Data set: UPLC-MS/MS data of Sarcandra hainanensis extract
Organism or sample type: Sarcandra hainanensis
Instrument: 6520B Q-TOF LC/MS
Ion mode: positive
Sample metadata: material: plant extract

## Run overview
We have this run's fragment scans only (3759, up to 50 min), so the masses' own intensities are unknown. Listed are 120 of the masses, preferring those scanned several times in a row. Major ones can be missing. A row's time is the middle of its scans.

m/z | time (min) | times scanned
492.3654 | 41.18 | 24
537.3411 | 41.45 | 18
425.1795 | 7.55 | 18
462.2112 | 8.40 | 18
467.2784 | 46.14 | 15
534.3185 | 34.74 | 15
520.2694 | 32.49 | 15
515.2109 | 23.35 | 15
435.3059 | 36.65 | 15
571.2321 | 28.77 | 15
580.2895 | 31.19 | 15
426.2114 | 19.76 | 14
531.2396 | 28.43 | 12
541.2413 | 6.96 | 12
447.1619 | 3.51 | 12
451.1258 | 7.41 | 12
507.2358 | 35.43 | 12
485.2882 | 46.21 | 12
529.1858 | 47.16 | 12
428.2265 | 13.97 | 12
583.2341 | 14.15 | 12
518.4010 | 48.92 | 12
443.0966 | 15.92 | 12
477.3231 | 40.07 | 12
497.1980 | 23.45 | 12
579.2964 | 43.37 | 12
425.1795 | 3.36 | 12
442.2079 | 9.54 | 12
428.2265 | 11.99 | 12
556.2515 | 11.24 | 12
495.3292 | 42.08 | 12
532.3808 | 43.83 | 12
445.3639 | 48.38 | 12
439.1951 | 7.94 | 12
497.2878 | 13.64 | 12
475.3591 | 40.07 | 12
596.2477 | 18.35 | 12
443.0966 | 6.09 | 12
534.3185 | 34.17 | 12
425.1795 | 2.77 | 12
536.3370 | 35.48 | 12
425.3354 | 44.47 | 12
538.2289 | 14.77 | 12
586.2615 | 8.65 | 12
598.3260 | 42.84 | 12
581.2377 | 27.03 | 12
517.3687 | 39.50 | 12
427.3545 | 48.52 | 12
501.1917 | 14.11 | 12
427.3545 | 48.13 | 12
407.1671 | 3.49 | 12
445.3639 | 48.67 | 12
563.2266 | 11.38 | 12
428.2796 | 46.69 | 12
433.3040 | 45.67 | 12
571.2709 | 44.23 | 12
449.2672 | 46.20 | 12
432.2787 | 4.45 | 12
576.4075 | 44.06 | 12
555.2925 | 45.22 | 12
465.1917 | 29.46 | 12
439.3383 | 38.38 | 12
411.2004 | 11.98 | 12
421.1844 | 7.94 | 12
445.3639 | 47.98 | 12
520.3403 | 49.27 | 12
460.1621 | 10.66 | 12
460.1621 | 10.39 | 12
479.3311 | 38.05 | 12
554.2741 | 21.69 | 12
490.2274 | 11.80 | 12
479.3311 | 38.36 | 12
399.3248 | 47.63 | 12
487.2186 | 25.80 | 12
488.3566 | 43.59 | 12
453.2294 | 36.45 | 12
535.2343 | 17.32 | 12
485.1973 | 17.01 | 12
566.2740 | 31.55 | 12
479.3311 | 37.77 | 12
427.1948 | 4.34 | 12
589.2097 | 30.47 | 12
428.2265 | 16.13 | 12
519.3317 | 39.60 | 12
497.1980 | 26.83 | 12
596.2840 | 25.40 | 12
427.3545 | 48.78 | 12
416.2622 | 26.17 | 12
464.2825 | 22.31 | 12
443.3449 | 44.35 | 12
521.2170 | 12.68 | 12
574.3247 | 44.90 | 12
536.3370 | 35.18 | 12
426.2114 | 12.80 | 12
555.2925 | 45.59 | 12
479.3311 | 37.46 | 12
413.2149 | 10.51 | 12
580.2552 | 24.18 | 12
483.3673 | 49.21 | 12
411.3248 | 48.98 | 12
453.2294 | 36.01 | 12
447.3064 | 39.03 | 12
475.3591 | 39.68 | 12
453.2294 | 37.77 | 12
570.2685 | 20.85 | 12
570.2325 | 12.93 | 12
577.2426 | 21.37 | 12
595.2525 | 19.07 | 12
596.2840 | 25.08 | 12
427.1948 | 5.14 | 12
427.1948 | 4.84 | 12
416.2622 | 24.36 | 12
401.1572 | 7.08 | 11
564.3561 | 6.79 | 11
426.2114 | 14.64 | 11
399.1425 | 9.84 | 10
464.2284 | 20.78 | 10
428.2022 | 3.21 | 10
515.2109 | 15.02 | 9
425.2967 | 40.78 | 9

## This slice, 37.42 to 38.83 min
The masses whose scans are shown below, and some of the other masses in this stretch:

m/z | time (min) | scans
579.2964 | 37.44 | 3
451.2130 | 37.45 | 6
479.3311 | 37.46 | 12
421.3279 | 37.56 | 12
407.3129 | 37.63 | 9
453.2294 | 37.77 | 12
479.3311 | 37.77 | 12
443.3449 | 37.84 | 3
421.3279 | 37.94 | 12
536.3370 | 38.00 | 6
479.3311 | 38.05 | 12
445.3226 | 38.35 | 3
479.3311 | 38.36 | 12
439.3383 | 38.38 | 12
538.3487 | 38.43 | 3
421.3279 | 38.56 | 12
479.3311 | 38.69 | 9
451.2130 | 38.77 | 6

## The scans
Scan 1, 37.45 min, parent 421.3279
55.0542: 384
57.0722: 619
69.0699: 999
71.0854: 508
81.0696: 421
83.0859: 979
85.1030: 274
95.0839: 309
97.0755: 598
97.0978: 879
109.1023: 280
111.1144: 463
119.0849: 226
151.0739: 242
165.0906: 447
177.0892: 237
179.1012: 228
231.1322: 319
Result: Ion formula C26H45O4+; adduct and structure open. This scan alone may not settle the call.

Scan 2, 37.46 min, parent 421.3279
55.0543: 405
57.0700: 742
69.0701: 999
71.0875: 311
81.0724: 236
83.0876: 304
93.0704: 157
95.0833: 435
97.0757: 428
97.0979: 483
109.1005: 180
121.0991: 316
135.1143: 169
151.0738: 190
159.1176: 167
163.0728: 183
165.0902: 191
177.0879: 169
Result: By mass alone: 109.1005 C8H13+, 97.0757 C5H9N2+, 93.0704 C7H9+, 69.0701 C5H9+, 57.0700 C4H9+, 55.0543 C4H7+.

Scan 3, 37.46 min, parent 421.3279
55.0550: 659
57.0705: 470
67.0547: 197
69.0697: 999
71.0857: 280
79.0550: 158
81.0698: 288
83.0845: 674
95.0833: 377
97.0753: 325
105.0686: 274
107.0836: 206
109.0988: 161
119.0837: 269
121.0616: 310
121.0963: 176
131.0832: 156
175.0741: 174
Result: Ion C26H45O4+, likely [M+H]+ of C26H44O4; structure open. Confidence 0.85.
Peaks:
- 55.0550 = C4H7+
- 57.0705 = C4H9+
- 67.0547 = C5H7+
- 69.0697 = C5H9+
- 71.0857 = C5H11+
- 79.0550 = C6H7+
- 81.0698 = C6H9+
- 83.0845 = C6H11+
- 105.0686 = C8H9+
- 119.0837 = C9H11+
- 175.0741 = C11H11O2+

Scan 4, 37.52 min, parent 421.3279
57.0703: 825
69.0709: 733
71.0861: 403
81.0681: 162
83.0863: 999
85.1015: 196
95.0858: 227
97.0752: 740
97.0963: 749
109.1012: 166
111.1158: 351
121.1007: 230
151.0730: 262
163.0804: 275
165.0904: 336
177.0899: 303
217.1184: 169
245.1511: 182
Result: Ion C26H45O4+, likely [M+H]+ of C26H44O4; structure open. This scan alone may not settle the call. Confidence 0.81.
Peaks:
- 57.0703 = C4H9+
- 71.0861 = C5H11+
- 83.0863 = C6H11+
- 85.1015 = C6H13+
- 95.0858 = C7H11+
- 109.1012 = C8H13+
- 111.1158 = C8H15+
- 121.1007 = C9H13+
- 165.0904 = C10H13O2+
- 177.0899 = C11H13O2+

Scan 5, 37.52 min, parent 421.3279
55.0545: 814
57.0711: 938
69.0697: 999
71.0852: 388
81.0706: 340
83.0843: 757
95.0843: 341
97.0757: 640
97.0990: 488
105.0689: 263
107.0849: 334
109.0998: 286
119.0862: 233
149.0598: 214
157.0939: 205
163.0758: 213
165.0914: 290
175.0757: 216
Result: Ion C26H45O4+, likely [M+H]+ of C26H44O4; structure open. Confidence 0.86.
Peaks:
- 55.0545 = C4H7+
- 69.0697 = C5H9+
- 71.0852 = C5H11+
- 81.0706 = C6H9+
- 83.0843 = C6H11+
- 95.0843 = C7H11+
- 105.0689 = C8H9+
- 107.0849 = C8H11+
- 109.0998 = C8H13+
- 119.0862 = C9H11+
- 149.0598 = C9H9O2+
- 163.0758 = C10H11O2+
- 165.0914 = C10H13O2+
- 175.0757 = C11H11O2+

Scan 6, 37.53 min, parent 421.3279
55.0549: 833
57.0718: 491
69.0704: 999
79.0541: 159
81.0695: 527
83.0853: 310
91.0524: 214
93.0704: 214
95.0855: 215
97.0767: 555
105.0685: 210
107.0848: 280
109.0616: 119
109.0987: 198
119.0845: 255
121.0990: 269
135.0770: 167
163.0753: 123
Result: Ion C26H45O4+, likely [M+H]+ of C26H44O4; structure open. Confidence 0.85.
Peaks:
- 55.0549 = C4H7+
- 69.0704 = C5H9+
- 79.0541 = C6H7+
- 81.0695 = C6H9+
- 83.0853 = C6H11+
- 93.0704 = C7H9+
- 95.0855 = C7H11+
- 105.0685 = C8H9+
- 107.0848 = C8H11+
- 119.0845 = C9H11+
- 163.0753 = C10H11O2+

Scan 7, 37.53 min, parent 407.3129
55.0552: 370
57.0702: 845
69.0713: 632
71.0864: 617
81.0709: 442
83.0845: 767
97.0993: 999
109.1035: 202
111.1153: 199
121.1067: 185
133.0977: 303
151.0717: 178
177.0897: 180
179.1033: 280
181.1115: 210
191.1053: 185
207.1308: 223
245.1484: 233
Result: Tentative composition C25H43O4+. This scan alone may not settle the call.

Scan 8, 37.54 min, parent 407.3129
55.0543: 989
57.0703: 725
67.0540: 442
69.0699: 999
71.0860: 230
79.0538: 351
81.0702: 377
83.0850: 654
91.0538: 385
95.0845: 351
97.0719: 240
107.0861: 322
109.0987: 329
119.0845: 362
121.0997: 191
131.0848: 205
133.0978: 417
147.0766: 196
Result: Ion C25H43O4+, likely [M+H]+ of C25H42O4; structure open. Confidence 0.83.
Peaks:
- 55.0543 = C4H7+
- 57.0703 = C4H9+
- 67.0540 = C5H7+
- 69.0699 = C5H9+
- 71.0860 = C5H11+
- 79.0538 = C6H7+
- 81.0702 = C6H9+
- 83.0850 = C6H11+
- 91.0538 = C7H7+
- 95.0845 = C7H11+
- 107.0861 = C8H11+
- 119.0845 = C9H11+
- 121.0997 = C9H13+
- 131.0848 = C10H11+

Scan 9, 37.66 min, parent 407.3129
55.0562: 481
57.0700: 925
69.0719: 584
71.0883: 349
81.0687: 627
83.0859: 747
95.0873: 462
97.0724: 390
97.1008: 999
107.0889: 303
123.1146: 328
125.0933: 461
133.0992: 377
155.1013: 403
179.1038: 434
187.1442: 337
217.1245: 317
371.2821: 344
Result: Tentative composition C25H43O4+. Much of the strong signal is not assigned to this ion.

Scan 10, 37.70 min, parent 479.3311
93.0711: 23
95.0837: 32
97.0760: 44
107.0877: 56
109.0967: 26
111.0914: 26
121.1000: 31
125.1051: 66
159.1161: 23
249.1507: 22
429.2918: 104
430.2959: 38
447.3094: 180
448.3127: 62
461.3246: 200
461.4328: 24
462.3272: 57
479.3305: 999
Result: Tentative composition C26H48NaO6+.

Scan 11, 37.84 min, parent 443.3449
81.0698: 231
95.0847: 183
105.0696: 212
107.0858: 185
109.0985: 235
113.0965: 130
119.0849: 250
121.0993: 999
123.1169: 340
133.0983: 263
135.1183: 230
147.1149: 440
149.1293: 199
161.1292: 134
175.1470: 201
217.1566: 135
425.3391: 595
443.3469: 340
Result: By mass alone: 123.1169 C9H15+, 119.0849 C9H11+, 113.0965 C7H13O+, 107.0858 C8H11+, 105.0696 C8H9+, 95.0847 C7H11+, 81.0698 C6H9+.

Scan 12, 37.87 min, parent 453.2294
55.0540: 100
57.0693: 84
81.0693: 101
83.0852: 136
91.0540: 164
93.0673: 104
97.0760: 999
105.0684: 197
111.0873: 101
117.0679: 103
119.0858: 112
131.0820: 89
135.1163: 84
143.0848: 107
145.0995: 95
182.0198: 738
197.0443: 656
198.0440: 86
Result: By mass alone: 143.0848 C11H11+, 135.1163 C10H15+, 119.0858 C9H11+, 97.0760 C5H9N2+, 91.0540 C7H7+, 83.0852 C6H11+, 81.0693 C6H9+, 57.0693 C4H9+, 55.0540 C4H7+. Often a marker: 91.0540 (benzyl or tropylium); isomers are possible.

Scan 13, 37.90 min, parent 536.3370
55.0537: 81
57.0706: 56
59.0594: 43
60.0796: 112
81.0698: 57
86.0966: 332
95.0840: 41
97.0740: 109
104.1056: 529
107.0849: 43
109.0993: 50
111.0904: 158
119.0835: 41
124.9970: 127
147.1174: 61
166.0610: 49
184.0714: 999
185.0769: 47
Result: By mass alone: 147.1174 C11H15+, 104.1056 C5H14NO+, 86.0966 C5H12N+, 81.0698 C6H9+, 60.0796 C3H10N+, 57.0706 C4H9+, 55.0537 C4H7+. Often a marker: 104.1056 (choline); isomers are possible.

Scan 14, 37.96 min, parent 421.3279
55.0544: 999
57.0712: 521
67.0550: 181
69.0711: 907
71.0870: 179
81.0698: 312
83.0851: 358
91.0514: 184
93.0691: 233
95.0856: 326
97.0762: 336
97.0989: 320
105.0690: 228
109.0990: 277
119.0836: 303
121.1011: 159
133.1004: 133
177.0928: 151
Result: By mass alone: 133.1004 C10H13+, 121.1011 C9H13+, 105.0690 C8H9+, 97.0762 C5H9N2+, 95.0856 C7H11+, 93.0691 C7H9+, 83.0851 C6H11+, 81.0698 C6H9+, 67.0550 C5H7+, 55.0544 C4H7+.

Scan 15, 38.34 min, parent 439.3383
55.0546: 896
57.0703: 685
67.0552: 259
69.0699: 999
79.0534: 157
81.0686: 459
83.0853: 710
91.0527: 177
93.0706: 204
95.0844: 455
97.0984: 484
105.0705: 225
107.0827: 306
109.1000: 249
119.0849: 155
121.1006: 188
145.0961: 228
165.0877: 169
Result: Level 4: C26H46O5 | [M+H]+.
Peaks:
- 55.0546 = C4H7+
- 57.0703 = C4H9+
- 69.0699 = C5H9+
- 79.0534 = C6H7+
- 81.0686 = C6H9+
- 83.0853 = C6H11+
- 91.0527 = C7H7+
- 93.0706 = C7H9+
- 95.0844 = C7H11+
- 105.0705 = C8H9+
- 109.1000 = C8H13+
- 119.0849 = C9H11+
- 121.1006 = C9H13+

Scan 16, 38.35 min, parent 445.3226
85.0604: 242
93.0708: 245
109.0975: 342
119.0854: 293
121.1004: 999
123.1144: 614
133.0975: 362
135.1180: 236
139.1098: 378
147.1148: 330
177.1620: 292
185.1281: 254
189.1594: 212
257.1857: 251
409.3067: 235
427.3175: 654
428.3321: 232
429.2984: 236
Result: By mass alone: 121.1004 C9H13+, 119.0854 C9H11+.

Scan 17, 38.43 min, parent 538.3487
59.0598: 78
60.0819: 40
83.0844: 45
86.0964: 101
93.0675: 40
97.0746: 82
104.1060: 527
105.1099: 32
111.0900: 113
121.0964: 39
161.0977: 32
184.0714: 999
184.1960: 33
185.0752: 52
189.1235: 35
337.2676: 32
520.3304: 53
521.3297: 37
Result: Ion C26H53NO8P+, likely [M+H]+ of C26H52NO8P; structure open. Confidence 0.92. Likely class: Glycerophospholipids. This scan alone may not settle the call.
Peaks:
- 83.0844 = C6H11+
- 86.0964 = C5H12N+
- 104.1060 = C5H14NO+
- 184.0714 = C5H15NO4P+

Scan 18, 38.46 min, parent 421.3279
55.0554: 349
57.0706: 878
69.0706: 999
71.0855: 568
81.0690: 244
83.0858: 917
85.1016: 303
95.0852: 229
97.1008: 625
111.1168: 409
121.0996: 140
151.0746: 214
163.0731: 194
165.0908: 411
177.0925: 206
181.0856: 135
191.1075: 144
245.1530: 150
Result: Ion C26H45O4+, likely [M+H]+ of C26H44O4; structure open. This scan alone may not settle the call. Confidence 0.81.
Peaks:
- 57.0706 = C4H9+
- 69.0706 = C5H9+
- 71.0855 = C5H11+
- 81.0690 = C6H9+
- 83.0858 = C6H11+
- 85.1016 = C6H13+
- 95.0852 = C7H11+
- 97.1008 = C7H13+
- 111.1168 = C8H15+
- 121.0996 = C9H13+
- 151.0746 = C9H11O2+
- 165.0908 = C10H13O2+
- 181.0856 = C10H13O3+

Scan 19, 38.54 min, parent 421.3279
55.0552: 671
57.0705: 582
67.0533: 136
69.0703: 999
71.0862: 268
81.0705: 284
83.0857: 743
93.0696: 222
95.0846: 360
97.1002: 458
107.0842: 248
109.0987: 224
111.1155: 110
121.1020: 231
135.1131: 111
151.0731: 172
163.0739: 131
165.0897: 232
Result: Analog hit: Radiclonic acid | CCC(C)CC(C)CC(CO)CC(C)C=C(C)C=C(CC(C)C(=O)O)C(=O)O | [M+H-H2O]+ | delta +42.0470 | +C3H6. 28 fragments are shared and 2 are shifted. Ion formula C26H45O4+. Treat the relationship as a lead only.
Peaks:
- 55.0552 = C4H7+
- 57.0705 = C4H9+
- 67.0533 = C5H7+
- 69.0703 = C5H9+
- 71.0862 = C5H11+
- 81.0705 = C6H9+
- 83.0857 = C6H11+
- 93.0696 = C7H9+
- 95.0846 = C7H11+
- 97.1002 = C7H13+
- 107.0842 = C8H11+
- 111.1155 = C8H15+
- 163.0739 = C10H11O2+
- 165.0897 = C10H13O2+

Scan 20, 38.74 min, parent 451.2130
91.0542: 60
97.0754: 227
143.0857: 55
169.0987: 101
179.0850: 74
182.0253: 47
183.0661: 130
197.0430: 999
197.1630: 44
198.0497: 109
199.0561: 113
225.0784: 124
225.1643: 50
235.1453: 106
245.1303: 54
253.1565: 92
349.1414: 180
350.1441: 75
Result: By mass alone: 143.0857 C11H11+, 97.0754 C5H9N2+, 91.0542 C7H7+.

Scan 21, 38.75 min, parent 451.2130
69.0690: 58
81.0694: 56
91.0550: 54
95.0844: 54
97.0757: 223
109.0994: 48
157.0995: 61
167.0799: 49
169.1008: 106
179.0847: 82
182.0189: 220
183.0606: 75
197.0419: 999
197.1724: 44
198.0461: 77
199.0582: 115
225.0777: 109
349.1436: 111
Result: By mass alone: 169.1008 C13H13+, 97.0757 C5H9N2+, 91.0550 C7H7+, 81.0694 C6H9+, 69.0690 C5H9+.

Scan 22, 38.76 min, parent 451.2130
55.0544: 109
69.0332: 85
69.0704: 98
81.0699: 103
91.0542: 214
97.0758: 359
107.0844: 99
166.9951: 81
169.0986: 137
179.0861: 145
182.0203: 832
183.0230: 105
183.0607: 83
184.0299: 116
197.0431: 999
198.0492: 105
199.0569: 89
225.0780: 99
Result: By mass alone: 97.0758 C5H9N2+, 91.0542 C7H7+, 81.0699 C6H9+, 69.0704 C5H9+, 55.0544 C4H7+. Often a marker: 91.0542 (benzyl or tropylium); isomers are possible.

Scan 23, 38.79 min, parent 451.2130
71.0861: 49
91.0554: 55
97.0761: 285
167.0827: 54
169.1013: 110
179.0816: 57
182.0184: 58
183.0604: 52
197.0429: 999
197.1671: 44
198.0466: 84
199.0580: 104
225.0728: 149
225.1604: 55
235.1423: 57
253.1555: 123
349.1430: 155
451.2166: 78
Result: By mass alone: 169.1013 C13H13+, 97.0761 C5H9N2+.

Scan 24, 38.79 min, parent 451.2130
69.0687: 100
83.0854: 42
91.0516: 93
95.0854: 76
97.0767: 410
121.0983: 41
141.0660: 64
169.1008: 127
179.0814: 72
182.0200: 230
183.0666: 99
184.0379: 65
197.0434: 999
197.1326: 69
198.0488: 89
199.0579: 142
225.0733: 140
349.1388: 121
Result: By mass alone: 169.1008 C13H13+, 97.0767 C5H9N2+, 95.0854 C7H11+, 69.0687 C5H9+.

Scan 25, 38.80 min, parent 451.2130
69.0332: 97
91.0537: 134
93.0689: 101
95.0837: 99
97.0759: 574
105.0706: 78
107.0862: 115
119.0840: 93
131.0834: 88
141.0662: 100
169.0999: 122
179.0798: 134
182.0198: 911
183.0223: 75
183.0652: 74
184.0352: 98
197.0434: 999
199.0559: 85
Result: By mass alone: 107.0862 C8H11+, 105.0706 C8H9+, 97.0759 C5H9N2+, 91.0537 C7H7+.

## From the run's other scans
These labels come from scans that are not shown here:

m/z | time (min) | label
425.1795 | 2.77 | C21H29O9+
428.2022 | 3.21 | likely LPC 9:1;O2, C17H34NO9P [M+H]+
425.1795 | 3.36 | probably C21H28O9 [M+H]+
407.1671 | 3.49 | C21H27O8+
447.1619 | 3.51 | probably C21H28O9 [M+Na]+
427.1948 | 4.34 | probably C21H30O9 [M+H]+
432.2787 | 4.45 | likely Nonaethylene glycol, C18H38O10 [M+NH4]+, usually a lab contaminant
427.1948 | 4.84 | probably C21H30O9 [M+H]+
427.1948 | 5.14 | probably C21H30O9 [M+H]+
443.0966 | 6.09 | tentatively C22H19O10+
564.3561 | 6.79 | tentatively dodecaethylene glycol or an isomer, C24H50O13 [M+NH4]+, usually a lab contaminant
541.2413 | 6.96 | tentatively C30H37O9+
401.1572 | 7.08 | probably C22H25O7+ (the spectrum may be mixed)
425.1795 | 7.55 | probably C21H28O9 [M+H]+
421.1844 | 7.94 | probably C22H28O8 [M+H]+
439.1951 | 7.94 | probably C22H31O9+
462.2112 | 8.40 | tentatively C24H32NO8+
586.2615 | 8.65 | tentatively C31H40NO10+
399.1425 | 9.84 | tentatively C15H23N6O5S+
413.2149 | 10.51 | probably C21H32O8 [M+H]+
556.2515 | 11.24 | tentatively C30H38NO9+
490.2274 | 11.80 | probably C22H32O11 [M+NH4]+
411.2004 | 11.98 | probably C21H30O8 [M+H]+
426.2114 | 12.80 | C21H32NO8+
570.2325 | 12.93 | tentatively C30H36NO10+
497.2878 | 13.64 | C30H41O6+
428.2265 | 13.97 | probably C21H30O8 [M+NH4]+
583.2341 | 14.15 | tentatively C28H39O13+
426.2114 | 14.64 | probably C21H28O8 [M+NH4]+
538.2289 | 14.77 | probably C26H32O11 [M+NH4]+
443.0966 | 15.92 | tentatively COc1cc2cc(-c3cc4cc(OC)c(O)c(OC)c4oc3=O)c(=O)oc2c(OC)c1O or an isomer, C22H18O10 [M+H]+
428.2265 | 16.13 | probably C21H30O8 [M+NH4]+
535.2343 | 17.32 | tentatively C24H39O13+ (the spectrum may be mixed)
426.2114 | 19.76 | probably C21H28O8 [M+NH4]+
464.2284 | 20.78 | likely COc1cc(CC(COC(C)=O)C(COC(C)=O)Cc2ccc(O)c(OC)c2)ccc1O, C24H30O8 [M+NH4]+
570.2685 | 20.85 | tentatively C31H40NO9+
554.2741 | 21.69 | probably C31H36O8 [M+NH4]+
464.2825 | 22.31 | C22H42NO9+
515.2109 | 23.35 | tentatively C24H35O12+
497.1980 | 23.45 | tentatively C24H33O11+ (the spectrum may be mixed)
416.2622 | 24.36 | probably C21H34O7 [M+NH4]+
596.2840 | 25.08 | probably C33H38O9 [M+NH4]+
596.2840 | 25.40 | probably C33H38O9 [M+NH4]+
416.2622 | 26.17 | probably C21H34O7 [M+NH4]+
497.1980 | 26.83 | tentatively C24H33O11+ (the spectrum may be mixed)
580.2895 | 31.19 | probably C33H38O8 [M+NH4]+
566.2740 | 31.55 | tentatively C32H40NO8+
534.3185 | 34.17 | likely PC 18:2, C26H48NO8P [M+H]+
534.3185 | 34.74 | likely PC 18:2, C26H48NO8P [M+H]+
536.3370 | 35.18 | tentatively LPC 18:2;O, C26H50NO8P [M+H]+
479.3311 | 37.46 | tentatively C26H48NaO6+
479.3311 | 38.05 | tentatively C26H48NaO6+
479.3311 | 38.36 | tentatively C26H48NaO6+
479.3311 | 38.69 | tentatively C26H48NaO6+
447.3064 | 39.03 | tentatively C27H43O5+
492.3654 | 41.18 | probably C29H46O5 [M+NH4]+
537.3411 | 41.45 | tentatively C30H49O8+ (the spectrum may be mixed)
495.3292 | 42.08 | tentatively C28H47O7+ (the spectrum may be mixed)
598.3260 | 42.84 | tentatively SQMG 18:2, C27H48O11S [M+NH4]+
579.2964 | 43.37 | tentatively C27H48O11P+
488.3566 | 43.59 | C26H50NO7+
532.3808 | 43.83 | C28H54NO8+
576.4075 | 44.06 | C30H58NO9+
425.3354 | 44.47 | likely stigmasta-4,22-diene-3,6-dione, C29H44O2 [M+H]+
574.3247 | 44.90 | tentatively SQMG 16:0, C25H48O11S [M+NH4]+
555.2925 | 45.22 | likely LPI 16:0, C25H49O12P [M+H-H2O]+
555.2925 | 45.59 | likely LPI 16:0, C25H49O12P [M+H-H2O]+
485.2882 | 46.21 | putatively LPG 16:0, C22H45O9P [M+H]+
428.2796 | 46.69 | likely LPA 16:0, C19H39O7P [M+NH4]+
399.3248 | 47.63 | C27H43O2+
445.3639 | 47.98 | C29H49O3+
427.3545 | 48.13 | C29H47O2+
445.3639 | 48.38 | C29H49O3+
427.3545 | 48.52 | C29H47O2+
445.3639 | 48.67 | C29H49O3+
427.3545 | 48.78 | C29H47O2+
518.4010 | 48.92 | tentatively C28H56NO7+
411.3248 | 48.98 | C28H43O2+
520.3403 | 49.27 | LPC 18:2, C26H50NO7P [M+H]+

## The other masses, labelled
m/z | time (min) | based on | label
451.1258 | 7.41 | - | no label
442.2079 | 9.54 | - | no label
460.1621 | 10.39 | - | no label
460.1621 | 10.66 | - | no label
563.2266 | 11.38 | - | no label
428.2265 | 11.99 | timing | probably [M+NH4]+ of the molecule that gives 411.2004 (C21H30O8)
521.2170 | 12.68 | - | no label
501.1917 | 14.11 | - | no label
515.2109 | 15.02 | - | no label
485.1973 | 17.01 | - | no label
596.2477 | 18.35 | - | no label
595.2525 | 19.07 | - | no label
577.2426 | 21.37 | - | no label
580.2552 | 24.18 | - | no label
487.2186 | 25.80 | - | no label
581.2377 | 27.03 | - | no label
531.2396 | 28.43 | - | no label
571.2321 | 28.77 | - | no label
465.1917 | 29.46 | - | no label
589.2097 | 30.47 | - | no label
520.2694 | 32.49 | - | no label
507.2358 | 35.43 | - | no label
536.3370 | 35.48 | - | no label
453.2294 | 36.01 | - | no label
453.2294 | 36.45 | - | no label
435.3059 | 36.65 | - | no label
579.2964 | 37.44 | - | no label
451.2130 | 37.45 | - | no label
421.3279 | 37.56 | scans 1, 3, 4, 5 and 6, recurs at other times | probably C26H44O4 [M+H]+ (perhaps background, or a peak's tail)
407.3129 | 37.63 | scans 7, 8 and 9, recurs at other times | probably C25H42O4 [M+H]+ (perhaps background, or a peak's tail)
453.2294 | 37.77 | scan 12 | no label
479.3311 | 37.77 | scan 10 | tentatively C26H48NaO6+
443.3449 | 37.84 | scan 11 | no label
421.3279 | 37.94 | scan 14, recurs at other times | no label (perhaps background, or a peak's tail)
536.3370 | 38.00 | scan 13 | no label
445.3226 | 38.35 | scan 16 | no label
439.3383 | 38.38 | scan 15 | probably C26H46O5 [M+H]+
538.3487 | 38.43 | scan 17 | probably C26H52NO8P [M+H]+
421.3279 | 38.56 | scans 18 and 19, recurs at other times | probably C26H44O4 [M+H]+ (perhaps background, or a peak's tail)
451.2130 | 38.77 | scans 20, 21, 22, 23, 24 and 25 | no label
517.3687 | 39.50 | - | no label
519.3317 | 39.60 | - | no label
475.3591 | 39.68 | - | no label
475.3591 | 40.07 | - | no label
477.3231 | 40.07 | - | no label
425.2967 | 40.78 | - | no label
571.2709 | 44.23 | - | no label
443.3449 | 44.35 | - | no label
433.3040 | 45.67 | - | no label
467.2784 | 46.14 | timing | probably [M+H-H2O]+ of the molecule that gives 485.2882 (putatively LPG 16:0)
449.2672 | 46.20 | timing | probably [M+H-2H2O]+ of the molecule that gives 485.2882 (putatively LPG 16:0)
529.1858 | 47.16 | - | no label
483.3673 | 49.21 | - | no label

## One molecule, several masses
- At 11.98 min, 2 masses probably come from one molecule, C21H30O8: 411.2004 [M+H]+ and 428.2265 [M+NH4]+.
- At 46.21 min, 3 masses probably come from one molecule, putatively LPG 16:0 (C22H45O9P): 485.2882 [M+H]+, 467.2784 [M+H-H2O]+ and 449.2672 [M+H-2H2O]+.